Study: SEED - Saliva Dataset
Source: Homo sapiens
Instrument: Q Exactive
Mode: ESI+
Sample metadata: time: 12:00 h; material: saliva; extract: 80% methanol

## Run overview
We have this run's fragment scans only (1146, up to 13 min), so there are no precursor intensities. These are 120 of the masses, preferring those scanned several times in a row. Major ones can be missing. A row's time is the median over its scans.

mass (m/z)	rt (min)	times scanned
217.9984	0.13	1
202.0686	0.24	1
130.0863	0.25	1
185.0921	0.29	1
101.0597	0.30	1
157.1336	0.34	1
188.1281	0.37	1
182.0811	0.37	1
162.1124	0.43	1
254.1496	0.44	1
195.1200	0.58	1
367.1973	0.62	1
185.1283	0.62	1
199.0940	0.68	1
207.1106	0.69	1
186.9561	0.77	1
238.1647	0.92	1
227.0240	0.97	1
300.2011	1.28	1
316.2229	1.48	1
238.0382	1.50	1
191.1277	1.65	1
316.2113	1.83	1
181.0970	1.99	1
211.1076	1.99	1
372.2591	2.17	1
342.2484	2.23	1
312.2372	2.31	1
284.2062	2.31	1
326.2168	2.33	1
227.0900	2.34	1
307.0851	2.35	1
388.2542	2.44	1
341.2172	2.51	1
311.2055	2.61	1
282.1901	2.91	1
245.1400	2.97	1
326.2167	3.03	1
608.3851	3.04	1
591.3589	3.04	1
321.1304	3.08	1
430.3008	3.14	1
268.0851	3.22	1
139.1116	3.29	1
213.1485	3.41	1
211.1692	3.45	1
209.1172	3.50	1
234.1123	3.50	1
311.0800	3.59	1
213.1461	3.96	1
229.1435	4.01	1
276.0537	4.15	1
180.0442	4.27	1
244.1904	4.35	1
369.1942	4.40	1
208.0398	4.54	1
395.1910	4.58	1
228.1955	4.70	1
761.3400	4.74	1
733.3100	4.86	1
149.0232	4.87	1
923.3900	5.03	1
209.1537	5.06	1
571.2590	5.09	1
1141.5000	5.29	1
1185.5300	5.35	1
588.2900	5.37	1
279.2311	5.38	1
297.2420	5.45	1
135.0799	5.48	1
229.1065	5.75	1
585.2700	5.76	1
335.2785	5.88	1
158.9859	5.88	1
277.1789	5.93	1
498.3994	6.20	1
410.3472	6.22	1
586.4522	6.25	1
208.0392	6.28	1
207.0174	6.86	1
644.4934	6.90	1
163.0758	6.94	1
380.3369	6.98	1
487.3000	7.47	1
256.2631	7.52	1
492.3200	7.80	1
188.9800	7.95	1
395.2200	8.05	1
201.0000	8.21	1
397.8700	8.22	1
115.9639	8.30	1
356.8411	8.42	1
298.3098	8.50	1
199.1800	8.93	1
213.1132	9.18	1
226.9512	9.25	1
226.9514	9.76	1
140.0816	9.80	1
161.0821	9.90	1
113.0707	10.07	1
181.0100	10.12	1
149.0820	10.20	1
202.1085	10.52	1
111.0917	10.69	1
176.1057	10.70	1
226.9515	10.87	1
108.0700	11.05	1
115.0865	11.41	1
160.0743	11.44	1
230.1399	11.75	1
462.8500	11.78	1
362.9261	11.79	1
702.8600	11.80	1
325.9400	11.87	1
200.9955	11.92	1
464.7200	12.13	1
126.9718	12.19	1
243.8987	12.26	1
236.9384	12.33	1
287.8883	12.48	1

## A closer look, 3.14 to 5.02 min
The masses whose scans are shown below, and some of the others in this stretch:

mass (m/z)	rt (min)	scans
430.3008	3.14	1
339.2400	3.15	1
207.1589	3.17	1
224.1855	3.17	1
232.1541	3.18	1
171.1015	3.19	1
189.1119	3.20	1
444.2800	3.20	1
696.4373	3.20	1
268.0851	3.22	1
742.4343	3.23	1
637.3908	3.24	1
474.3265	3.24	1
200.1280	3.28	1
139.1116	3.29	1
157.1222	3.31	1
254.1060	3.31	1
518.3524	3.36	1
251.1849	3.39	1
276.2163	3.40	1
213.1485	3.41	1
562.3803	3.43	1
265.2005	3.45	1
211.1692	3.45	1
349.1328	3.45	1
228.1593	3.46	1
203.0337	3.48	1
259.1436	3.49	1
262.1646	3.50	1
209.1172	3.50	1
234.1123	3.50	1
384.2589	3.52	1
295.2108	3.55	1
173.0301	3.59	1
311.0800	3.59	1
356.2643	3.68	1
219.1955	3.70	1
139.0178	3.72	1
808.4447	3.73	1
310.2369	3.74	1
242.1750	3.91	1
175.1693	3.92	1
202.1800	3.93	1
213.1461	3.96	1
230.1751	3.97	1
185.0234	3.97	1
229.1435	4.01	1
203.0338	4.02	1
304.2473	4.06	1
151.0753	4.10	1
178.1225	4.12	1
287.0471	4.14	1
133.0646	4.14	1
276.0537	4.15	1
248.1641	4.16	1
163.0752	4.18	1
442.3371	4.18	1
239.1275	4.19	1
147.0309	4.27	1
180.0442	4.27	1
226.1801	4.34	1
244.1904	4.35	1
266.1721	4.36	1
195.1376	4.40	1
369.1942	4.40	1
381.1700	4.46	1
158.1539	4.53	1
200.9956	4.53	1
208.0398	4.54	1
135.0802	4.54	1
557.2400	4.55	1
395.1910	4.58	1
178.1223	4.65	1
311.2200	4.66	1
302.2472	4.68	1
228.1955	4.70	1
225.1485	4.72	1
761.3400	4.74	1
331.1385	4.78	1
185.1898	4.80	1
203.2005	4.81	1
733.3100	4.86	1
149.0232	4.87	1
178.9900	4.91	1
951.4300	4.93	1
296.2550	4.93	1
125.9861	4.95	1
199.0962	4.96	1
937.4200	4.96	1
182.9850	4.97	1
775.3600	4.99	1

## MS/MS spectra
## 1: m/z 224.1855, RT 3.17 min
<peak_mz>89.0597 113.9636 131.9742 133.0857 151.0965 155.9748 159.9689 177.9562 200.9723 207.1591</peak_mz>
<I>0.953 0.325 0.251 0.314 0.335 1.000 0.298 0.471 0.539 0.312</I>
Mass differences fit NH3 to 207.1591. Fragment formulas: 207.1591 C10H23O4+, 151.0965 C6H15O4+, 89.0597 C4H9O2+. Composition C10H26NO4+; not identified further. Much of the strong signal is not assigned to this ion.

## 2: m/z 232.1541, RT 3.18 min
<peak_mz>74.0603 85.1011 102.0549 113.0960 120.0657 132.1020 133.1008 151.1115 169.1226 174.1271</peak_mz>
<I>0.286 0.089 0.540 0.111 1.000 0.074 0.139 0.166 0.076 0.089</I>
Fragments: 120.0657 C4H10NO3+, 102.0549 C4H8NO2+. Composition C11H22NO4+; not identified further. Confidence 1.00.

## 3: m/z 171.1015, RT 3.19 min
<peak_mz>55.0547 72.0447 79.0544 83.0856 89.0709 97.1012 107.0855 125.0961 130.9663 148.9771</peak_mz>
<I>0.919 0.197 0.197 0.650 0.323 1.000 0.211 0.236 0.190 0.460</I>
Fragments: 125.0961 C8H13O+, 97.1012 C7H13+, 83.0856 C6H11+, 55.0547 C4H7+. Composition C9H15O3+; not identified further. Confidence 1.00.

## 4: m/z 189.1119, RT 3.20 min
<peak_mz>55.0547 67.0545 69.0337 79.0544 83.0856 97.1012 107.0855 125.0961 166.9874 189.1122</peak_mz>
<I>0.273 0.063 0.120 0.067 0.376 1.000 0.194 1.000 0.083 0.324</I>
Fragment formulas: 125.0961 C8H13O+, 97.1012 C7H13+, 83.0856 C6H11+. C9H16O4, seen as [M+H]+. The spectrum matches Azelaic acid, C(=O)(O)CCCCCCCC(=O)O (MSI level 2). Lipid shorthand: FA 9:1;O2.

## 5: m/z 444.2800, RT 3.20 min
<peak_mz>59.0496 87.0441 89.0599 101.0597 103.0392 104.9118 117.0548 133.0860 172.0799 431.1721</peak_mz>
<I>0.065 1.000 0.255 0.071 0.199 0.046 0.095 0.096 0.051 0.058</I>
Fragment formulas: 89.0599 C4H9O2+, 87.0441 C4H7O2+. Ion C19H42NO10+, likely [M+NH4]+ of C19H38O10; structure open. Confidence 0.96.
Structure candidates for C19H38O10 [M+NH4]+, most likely first:
  CCOC(=O)CCOCCOCCOCCOCCOCCOCCOCCO 8%
  COCCOCCOCCOCCOCCOCCOCCOCCOC(C)=O 3%
  CCOC(=O)COCCOCCOCCOCCOCCOCCOCCOC 3%
  OCCOCCOCCOCCOCCOCCOCCOCCOCC1CO1 3%
  none of these 83%

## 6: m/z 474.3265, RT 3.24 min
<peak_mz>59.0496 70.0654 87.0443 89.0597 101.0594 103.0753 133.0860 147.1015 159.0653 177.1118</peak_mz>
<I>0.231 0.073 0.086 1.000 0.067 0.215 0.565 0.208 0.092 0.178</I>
Fragments: 133.0860 C6H13O3+, 103.0753 C5H11O2+, 89.0597 C4H9O2+, 59.0496 C3H7O+. Ion C21H48NO10+, likely [M+NH4]+ of C21H44O10; structure open. Confidence 0.99.
Structure candidates for C21H44O10 [M+NH4]+, most likely first:
  CCOCCOCCOCCOCCOCCOCCOCCOCCOCCOC 12%
  none of these 88%

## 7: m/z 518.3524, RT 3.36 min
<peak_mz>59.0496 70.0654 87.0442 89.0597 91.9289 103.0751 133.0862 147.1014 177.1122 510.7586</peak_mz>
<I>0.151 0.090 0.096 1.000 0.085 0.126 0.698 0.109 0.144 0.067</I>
Assigned product ions: 177.1122 C8H17O4+, 147.1014 C7H15O3+, 133.0862 C6H13O3+, 103.0751 C5H11O2+, 89.0597 C4H9O2+, 59.0496 C3H7O+. Ion C23H52NO11+, likely [M+NH4]+ of C23H48O11; structure open. Confidence 0.96. Class: Organooxygen compounds.

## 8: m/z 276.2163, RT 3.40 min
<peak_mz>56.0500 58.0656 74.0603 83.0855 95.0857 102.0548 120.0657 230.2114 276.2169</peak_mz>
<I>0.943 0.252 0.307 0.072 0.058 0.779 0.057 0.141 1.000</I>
Fragments: 102.0548 C4H8NO2+, 74.0603 C3H8NO+, 58.0656 C3H8N+, 56.0500 C3H6N+. Ion C14H30NO4+, likely [M+H]+ of C14H29NO4; structure open. Confidence 0.91.

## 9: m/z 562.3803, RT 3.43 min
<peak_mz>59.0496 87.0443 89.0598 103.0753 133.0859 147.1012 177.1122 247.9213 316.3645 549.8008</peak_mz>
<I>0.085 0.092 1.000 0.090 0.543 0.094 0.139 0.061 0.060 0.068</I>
Peaks explained: 133.0859 C6H13O3+, 89.0598 C4H9O2+. Ion C25H56NO12+, likely [M+NH4]+ of C25H52O12; structure open. Confidence 0.98. Class: Organooxygen compounds.
Structure candidates for C25H52O12 [M+NH4]+, most likely first:
  CC(C)OCCOCCOCCOCCOCCOCCOCCOCCOCCOCCOCCO 6%
  CCOCCOCCOCCOCCOCCOCCOCCOCCOCCOCCOCCOC 5%
  CC(COCCOCCOCCOCCOCCO)OCC(C)OCC(C)OCCOCCOCCO (in silico) 4%
  none of these 85%

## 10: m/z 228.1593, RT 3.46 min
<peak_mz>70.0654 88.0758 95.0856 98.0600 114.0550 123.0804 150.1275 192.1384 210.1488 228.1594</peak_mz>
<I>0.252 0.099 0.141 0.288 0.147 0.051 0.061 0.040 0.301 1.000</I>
Fragment formulas: 210.1488 C12H20NO2+, 98.0600 C5H8NO+, 70.0654 C4H8N+. Composition C12H22NO3+; not identified further. Confidence 0.99.

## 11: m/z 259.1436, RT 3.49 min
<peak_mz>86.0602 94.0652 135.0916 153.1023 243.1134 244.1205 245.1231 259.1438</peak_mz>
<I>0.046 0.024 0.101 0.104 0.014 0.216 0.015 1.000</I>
Assigned ions: 153.1023 C8H13N2O+, 135.0916 C8H11N2+, 94.0652 C6H8N+, 86.0602 C4H8NO+. Ion C15H19N2O2+, likely [M+H]+ of C15H18N2O2; structure open. Confidence 0.95. Class: Phenols.
Structure candidates for C15H18N2O2 [M+H]+, most likely first:
  COc1cc(Cc2nc(C)c(C)nc2C)ccc1O (in silico) 13%
  COc1ccc(Cc2nc(C)c(C)nc2C)cc1O (in silico) 4%
  none of these 83%

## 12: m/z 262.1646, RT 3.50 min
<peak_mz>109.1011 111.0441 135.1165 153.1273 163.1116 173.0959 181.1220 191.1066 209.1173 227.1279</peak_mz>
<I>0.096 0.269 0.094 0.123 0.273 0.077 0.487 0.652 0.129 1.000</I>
Peaks explained: 227.1279 C12H19O4+, 191.1066 C12H15O2+, 181.1220 C11H17O2+, 163.1116 C11H15O+. Ion C12H24NO5+, likely [M+NH4]+ of C12H20O5; structure open. Confidence 0.99.

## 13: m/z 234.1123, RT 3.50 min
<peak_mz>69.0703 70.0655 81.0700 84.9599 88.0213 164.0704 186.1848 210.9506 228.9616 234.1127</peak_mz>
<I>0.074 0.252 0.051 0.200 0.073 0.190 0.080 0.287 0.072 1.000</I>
Composition C13H16NO3+; not identified further. A better scan would help confirm this.

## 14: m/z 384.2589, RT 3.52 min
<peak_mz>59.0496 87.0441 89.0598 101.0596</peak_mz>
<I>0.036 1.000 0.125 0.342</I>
Assigned product ions: 101.0596 C5H9O2+, 89.0598 C4H9O2+, 87.0441 C4H7O2+. Ion C17H38NO8+, likely [M+NH4]+ of C17H34O8; structure open. Confidence 0.99.
Structure candidates for C17H34O8 [M+NH4]+, most likely first:
  CC(=O)OCCOCCOCCOCCOCCOCCOC(C)C 18%
  none of these 82%

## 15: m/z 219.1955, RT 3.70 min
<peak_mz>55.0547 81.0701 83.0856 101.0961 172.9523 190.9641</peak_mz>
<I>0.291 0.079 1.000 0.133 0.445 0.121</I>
Fragment formulas: 101.0961 C6H13O+, 83.0856 C6H11+, 81.0701 C6H9+, 55.0547 C4H7+. Composition C12H27O3+; not identified further. Confidence 0.95.

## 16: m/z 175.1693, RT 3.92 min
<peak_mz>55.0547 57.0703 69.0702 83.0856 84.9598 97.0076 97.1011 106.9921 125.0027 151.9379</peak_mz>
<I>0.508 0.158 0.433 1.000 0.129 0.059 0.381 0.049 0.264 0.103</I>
Fragments: 97.1011 C7H13+, 83.0856 C6H11+, 69.0702 C5H9+, 55.0547 C4H7+. Ion C10H23O2+, likely [M+H]+ of C10H22O2; structure open. Confidence 0.98. Class: Fatty Acyls.
Structure candidates for C10H22O2 [M+H]+, most likely first:
  1,10-Decanediol, OCCCCCCCCCCO 7%
  3,7-dimethyloctane-1,7-diol, CC(CCO)CCCC(C)(C)O 4%
  none of these 89%

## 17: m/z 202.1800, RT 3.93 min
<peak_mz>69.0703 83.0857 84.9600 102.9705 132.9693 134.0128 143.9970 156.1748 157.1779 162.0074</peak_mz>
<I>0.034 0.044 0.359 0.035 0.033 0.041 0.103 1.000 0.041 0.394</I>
Fragments: 156.1748 C10H22N+, 83.0857 C6H11+. Ion C11H24NO2+, likely [M+H]+ of C11H23NO2; structure open. Confidence 0.99. Class: Carboxylic acids and derivatives.
Structure candidates for C11H23NO2 [M+H]+, most likely first:
  2-aminoundecanoic acid, CCCCCCCCCC(N)C(=O)O 45%
  CC(C)CCCCCCC(N)C(=O)O (in silico) 7%
  none of these 48%

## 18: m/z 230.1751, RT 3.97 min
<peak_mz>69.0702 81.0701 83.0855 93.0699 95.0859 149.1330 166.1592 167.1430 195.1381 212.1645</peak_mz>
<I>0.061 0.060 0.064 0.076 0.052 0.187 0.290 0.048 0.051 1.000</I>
Assigned product ions: 212.1645 C12H22NO2+, 166.1592 C11H20N+, 149.1330 C11H17+, 93.0699 C7H9+, 83.0855 C6H11+, 69.0702 C5H9+. Ion C12H24NO3+, likely [M+H]+ of C12H23NO3; structure open. Confidence 0.96. Class: Fatty Acyls.
Structure candidates for C12H23NO3 [M+H]+, most likely first:
  12-amino-12-oxododecanoic acid, NC(=O)CCCCCCCCCCC(=O)O (in silico) 21%
  none of these 79%

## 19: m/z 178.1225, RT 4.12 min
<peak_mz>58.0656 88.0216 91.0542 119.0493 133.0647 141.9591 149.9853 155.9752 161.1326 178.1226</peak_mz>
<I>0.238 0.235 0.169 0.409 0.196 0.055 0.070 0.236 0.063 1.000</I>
Peaks explained: 133.0647 C9H9O+, 119.0493 C8H7O+, 58.0656 C3H8N+. Composition C11H16NO+; not identified further. Confidence 1.00.
Structure candidates for C11H16NO [M]+, most likely first:
  trimethyl(phenacyl)azanium, C[N+](C)(C)CC(=O)c1ccccc1 23%
  (3-formylphenyl)methyl-trimethylazanium, C[N+](C)(C)Cc1cccc(C=O)c1 18%
  (2-formylphenyl)methyl-trimethylazanium, C[N+](C)(C)Cc1ccccc1C=O 17%
  (4-formylphenyl)methyl-trimethylazanium, C[N+](C)(C)Cc1ccc(C=O)cc1 4%
  none of these 38%

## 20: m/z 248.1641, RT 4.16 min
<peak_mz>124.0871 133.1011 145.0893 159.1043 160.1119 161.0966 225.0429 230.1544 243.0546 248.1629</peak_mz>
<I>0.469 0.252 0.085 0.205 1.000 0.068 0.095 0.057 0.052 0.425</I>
Assigned ions: 161.0966 C11H13O+, 160.1119 C11H14N+, 133.1011 C10H13+. Composition C15H22NO2+; not identified further. Confidence 0.98.

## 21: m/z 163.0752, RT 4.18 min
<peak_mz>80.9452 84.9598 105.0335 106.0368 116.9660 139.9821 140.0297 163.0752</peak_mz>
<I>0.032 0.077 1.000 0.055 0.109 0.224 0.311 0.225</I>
Composition C10H11O2+; not identified further. May be an in-source fragment. Confidence 0.94.

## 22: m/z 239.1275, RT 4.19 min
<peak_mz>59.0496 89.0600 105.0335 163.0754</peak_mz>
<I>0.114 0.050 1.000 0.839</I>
Ion C13H19O4+, likely [M+H]+ of C13H18O4; structure open. Confidence 0.99.
Structure candidates for C13H18O4 [M+H]+, most likely first:
  2-[2-(2-methoxyethoxy)ethoxy]-1-phenylethanone, COCCOCCOCC(=O)c1ccccc1 14%
  1-(2-hydroxypropoxy)propan-2-yl benzoate, CC(O)COCC(C)OC(=O)c1ccccc1 9%
  none of these 77%

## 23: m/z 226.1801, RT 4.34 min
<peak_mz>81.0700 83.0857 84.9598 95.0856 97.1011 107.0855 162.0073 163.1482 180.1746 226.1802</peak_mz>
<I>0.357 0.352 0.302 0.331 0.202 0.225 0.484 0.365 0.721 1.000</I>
Peaks explained: 180.1746 C12H22N+, 163.1482 C12H19+. Composition C13H24NO2+; not identified further. Confidence 1.00.

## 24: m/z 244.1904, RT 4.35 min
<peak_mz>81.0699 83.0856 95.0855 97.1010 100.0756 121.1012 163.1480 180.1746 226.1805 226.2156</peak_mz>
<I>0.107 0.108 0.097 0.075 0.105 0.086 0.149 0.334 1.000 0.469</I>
Ion C13H26NO3+, likely [M+H]+ of C13H25NO3; structure open. Confidence 0.96.
Structure candidates for C13H25NO3 [M+H]+, most likely first:
  13-amino-13-oxotridecanoic acid, NC(=O)CCCCCCCCCCCC(=O)O (in silico) 21%
  none of these 79%

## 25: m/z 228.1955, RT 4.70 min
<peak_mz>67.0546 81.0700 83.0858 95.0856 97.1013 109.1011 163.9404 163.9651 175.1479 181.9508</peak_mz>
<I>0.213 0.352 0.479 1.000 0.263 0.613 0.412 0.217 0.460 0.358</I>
Composition C13H26NO2+; not identified further. Confidence 1.00.

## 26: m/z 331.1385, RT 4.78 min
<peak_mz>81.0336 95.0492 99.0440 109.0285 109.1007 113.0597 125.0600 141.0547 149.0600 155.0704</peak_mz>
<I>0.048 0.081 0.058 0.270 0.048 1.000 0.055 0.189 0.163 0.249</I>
Tentative composition C15H23O8+. Another ion of the same compound would help confirm this. Confidence 0.52.

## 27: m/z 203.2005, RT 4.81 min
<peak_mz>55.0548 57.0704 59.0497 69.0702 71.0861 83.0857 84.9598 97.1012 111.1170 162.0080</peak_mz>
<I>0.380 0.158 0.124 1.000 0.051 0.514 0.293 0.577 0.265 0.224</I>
Assigned ions: 97.1012 C7H13+, 83.0857 C6H11+, 69.0702 C5H9+, 55.0548 C4H7+. Ion C12H27O2+, likely [M+H]+ of C12H26O2; structure open. Confidence 0.98.

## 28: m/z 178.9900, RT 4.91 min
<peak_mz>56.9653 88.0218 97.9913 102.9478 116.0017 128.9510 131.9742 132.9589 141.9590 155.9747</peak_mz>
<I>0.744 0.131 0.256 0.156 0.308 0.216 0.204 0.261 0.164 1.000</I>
Reads as inorganic or metal-containing ion. Confidence 0.80.

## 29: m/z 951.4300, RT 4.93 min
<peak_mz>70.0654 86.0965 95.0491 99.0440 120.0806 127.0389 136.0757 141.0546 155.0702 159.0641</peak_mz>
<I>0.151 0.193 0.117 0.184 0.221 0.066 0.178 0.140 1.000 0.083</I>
Fragments with one fitting formula: 155.0702 C8H11O3+, 136.0757 C8H10NO+, 120.0806 C8H10N+, 99.0440 C5H7O2+, 86.0965 C5H12N+. Commonly read as 136.0757 (tyrosine immonium), 120.0806 (phenylalanine immonium), 86.0965 (leucine or isoleucine immonium), though other structures fit.

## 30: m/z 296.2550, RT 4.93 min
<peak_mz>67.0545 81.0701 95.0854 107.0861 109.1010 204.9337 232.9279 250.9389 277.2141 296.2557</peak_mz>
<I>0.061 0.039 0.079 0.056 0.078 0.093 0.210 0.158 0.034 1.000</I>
Reads as inorganic or metal-containing ion. A better scan would help confirm this. Confidence 0.78.

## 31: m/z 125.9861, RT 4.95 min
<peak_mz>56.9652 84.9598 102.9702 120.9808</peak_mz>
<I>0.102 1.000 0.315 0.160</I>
Probably not a sample metabolite as such: calcium adduct ion, CaC3H4NO2+. Confidence 0.65.

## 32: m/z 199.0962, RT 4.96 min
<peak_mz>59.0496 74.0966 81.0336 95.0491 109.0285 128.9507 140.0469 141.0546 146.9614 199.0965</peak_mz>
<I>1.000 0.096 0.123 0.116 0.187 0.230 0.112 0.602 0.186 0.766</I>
Ion C10H15O4+, likely [M+H]+ of C10H14O4; structure open. A better scan would help confirm this. Confidence 0.74.

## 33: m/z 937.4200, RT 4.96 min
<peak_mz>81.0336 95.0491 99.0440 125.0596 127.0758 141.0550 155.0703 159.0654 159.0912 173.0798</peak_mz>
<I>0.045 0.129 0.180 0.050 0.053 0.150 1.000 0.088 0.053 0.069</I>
Fragments with one fitting formula: 159.0654 C7H11O4+, 155.0703 C8H11O3+, 141.0550 C7H9O3+, 99.0440 C5H7O2+, 95.0491 C6H7O+.

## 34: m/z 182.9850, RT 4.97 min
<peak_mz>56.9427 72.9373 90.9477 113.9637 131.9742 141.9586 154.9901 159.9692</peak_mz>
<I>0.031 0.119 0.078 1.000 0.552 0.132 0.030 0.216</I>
Reads as inorganic or metal-containing ion. Confidence 0.80.

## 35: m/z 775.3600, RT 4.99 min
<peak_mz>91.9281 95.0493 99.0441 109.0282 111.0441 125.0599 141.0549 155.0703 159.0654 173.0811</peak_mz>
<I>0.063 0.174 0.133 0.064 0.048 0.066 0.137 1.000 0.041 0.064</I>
Fragments with one fitting formula: 155.0703 C8H11O3+, 141.0549 C7H9O3+, 125.0599 C7H9O2+, 99.0441 C5H7O2+, 95.0493 C6H7O+.

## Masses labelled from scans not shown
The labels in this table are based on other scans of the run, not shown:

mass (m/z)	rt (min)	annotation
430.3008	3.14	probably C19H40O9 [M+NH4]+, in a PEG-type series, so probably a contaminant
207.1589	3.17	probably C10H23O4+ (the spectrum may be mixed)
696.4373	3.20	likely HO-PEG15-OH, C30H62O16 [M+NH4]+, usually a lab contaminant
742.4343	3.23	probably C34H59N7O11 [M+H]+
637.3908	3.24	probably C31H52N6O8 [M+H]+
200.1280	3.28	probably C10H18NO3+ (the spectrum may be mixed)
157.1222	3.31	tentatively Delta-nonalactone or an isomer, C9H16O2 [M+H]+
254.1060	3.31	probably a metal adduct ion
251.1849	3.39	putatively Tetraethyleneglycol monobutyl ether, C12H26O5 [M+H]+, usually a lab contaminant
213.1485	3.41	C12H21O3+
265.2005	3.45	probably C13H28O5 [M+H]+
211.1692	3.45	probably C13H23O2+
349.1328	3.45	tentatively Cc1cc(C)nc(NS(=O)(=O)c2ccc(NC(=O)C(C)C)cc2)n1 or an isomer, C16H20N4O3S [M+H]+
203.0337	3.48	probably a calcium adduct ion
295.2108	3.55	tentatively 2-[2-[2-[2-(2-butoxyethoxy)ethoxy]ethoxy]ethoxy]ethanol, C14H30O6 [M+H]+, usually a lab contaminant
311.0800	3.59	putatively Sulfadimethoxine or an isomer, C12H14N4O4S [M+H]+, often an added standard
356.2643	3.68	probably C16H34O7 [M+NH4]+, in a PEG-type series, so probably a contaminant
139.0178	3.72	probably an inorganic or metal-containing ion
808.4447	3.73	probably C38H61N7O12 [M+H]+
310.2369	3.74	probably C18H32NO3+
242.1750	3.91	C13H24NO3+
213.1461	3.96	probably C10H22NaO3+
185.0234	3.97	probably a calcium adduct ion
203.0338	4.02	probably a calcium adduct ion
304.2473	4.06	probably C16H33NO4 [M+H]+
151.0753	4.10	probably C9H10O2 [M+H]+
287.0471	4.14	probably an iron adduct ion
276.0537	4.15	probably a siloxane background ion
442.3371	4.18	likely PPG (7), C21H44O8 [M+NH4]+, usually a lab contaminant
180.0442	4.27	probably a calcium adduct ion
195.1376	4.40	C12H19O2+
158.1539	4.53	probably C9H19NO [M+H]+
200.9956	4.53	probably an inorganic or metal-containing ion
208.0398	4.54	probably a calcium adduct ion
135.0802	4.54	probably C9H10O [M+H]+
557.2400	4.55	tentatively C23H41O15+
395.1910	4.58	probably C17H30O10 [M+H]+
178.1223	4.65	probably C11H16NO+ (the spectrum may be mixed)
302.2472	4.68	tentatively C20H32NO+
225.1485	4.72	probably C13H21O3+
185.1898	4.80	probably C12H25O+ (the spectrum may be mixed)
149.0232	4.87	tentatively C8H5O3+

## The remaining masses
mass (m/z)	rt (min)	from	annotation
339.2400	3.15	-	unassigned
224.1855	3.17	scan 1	probably C10H26NO4+ (the spectrum may be mixed), in a PEG-type series, so probably a contaminant
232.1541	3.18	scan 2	C11H22NO4+
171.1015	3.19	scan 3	C9H15O3+
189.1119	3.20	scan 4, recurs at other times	putatively Azelaic acid, C9H16O4 [M+H]+ (perhaps background, or a peak's tail)
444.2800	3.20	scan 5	probably C19H38O10 [M+NH4]+
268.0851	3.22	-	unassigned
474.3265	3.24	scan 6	probably C21H44O10 [M+NH4]+, in a PEG-type series, so probably a contaminant
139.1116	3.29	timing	probably [M+H-H2O]+ of the molecule that gives 157.1222 (tentatively Delta-nonalactone or an isomer)
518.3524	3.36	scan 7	probably C23H48O11 [M+NH4]+, in a PEG-type series, so probably a contaminant
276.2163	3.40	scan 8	probably C14H29NO4 [M+H]+
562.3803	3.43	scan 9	probably C25H52O12 [M+NH4]+, in a PEG-type series, so probably a contaminant
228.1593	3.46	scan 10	C12H22NO3+
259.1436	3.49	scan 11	probably C15H18N2O2 [M+H]+
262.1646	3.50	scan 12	probably C12H20O5 [M+NH4]+
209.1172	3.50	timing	probably [M+H-2H2O]+ of the molecule that gives 262.1646 (C12H20O5)
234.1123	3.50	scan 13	probably C13H16NO3+
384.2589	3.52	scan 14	probably C17H34O8 [M+NH4]+
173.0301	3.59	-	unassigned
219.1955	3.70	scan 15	C12H27O3+
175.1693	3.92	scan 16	probably C10H22O2 [M+H]+
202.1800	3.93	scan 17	probably C11H23NO2 [M+H]+
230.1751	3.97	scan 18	probably C12H23NO3 [M+H]+
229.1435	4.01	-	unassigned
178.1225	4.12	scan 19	C11H16NO+
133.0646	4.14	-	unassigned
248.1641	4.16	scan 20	C15H22NO2+
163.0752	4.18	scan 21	C10H11O2+
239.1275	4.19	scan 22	probably C13H18O4 [M+H]+
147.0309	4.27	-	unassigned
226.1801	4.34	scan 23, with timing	probably [M+H-H2O]+ of the molecule that gives 244.1904 (C13H25NO3)
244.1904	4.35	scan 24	probably C13H25NO3 [M+H]+
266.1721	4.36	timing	probably [M+Na]+ of the molecule that gives 244.1904 (C13H25NO3)
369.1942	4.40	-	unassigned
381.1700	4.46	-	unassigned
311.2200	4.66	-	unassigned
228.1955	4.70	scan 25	C13H26NO2+
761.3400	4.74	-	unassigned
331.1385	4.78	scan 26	tentatively C15H23O8+
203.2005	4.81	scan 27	probably C12H26O2 [M+H]+
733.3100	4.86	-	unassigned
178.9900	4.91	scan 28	probably an inorganic or metal-containing ion
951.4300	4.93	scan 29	unassigned
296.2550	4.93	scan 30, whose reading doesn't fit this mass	unassigned
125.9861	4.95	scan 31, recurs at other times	probably a calcium adduct ion (perhaps background, or a peak's tail)
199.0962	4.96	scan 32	probably C10H14O4 [M+H]+
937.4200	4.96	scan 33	unassigned
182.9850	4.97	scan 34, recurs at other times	probably an inorganic or metal-containing ion (perhaps background, or a peak's tail)
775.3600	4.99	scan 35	unassigned

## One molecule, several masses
- At 3.31 min, 2 masses probably come from one molecule, tentatively Delta-nonalactone or an isomer (C9H16O2): 157.1222 [M+H]+ and 139.1116 [M+H-H2O]+.
- At 3.50 min, 2 masses probably come from one molecule, C12H20O5: 262.1646 [M+NH4]+ and 209.1172 [M+H-2H2O]+.
- At 4.35 min, 3 masses probably come from one molecule, C13H25NO3: 244.1904 [M+H]+, 266.1721 [M+Na]+ and 226.1801 [M+H-H2O]+.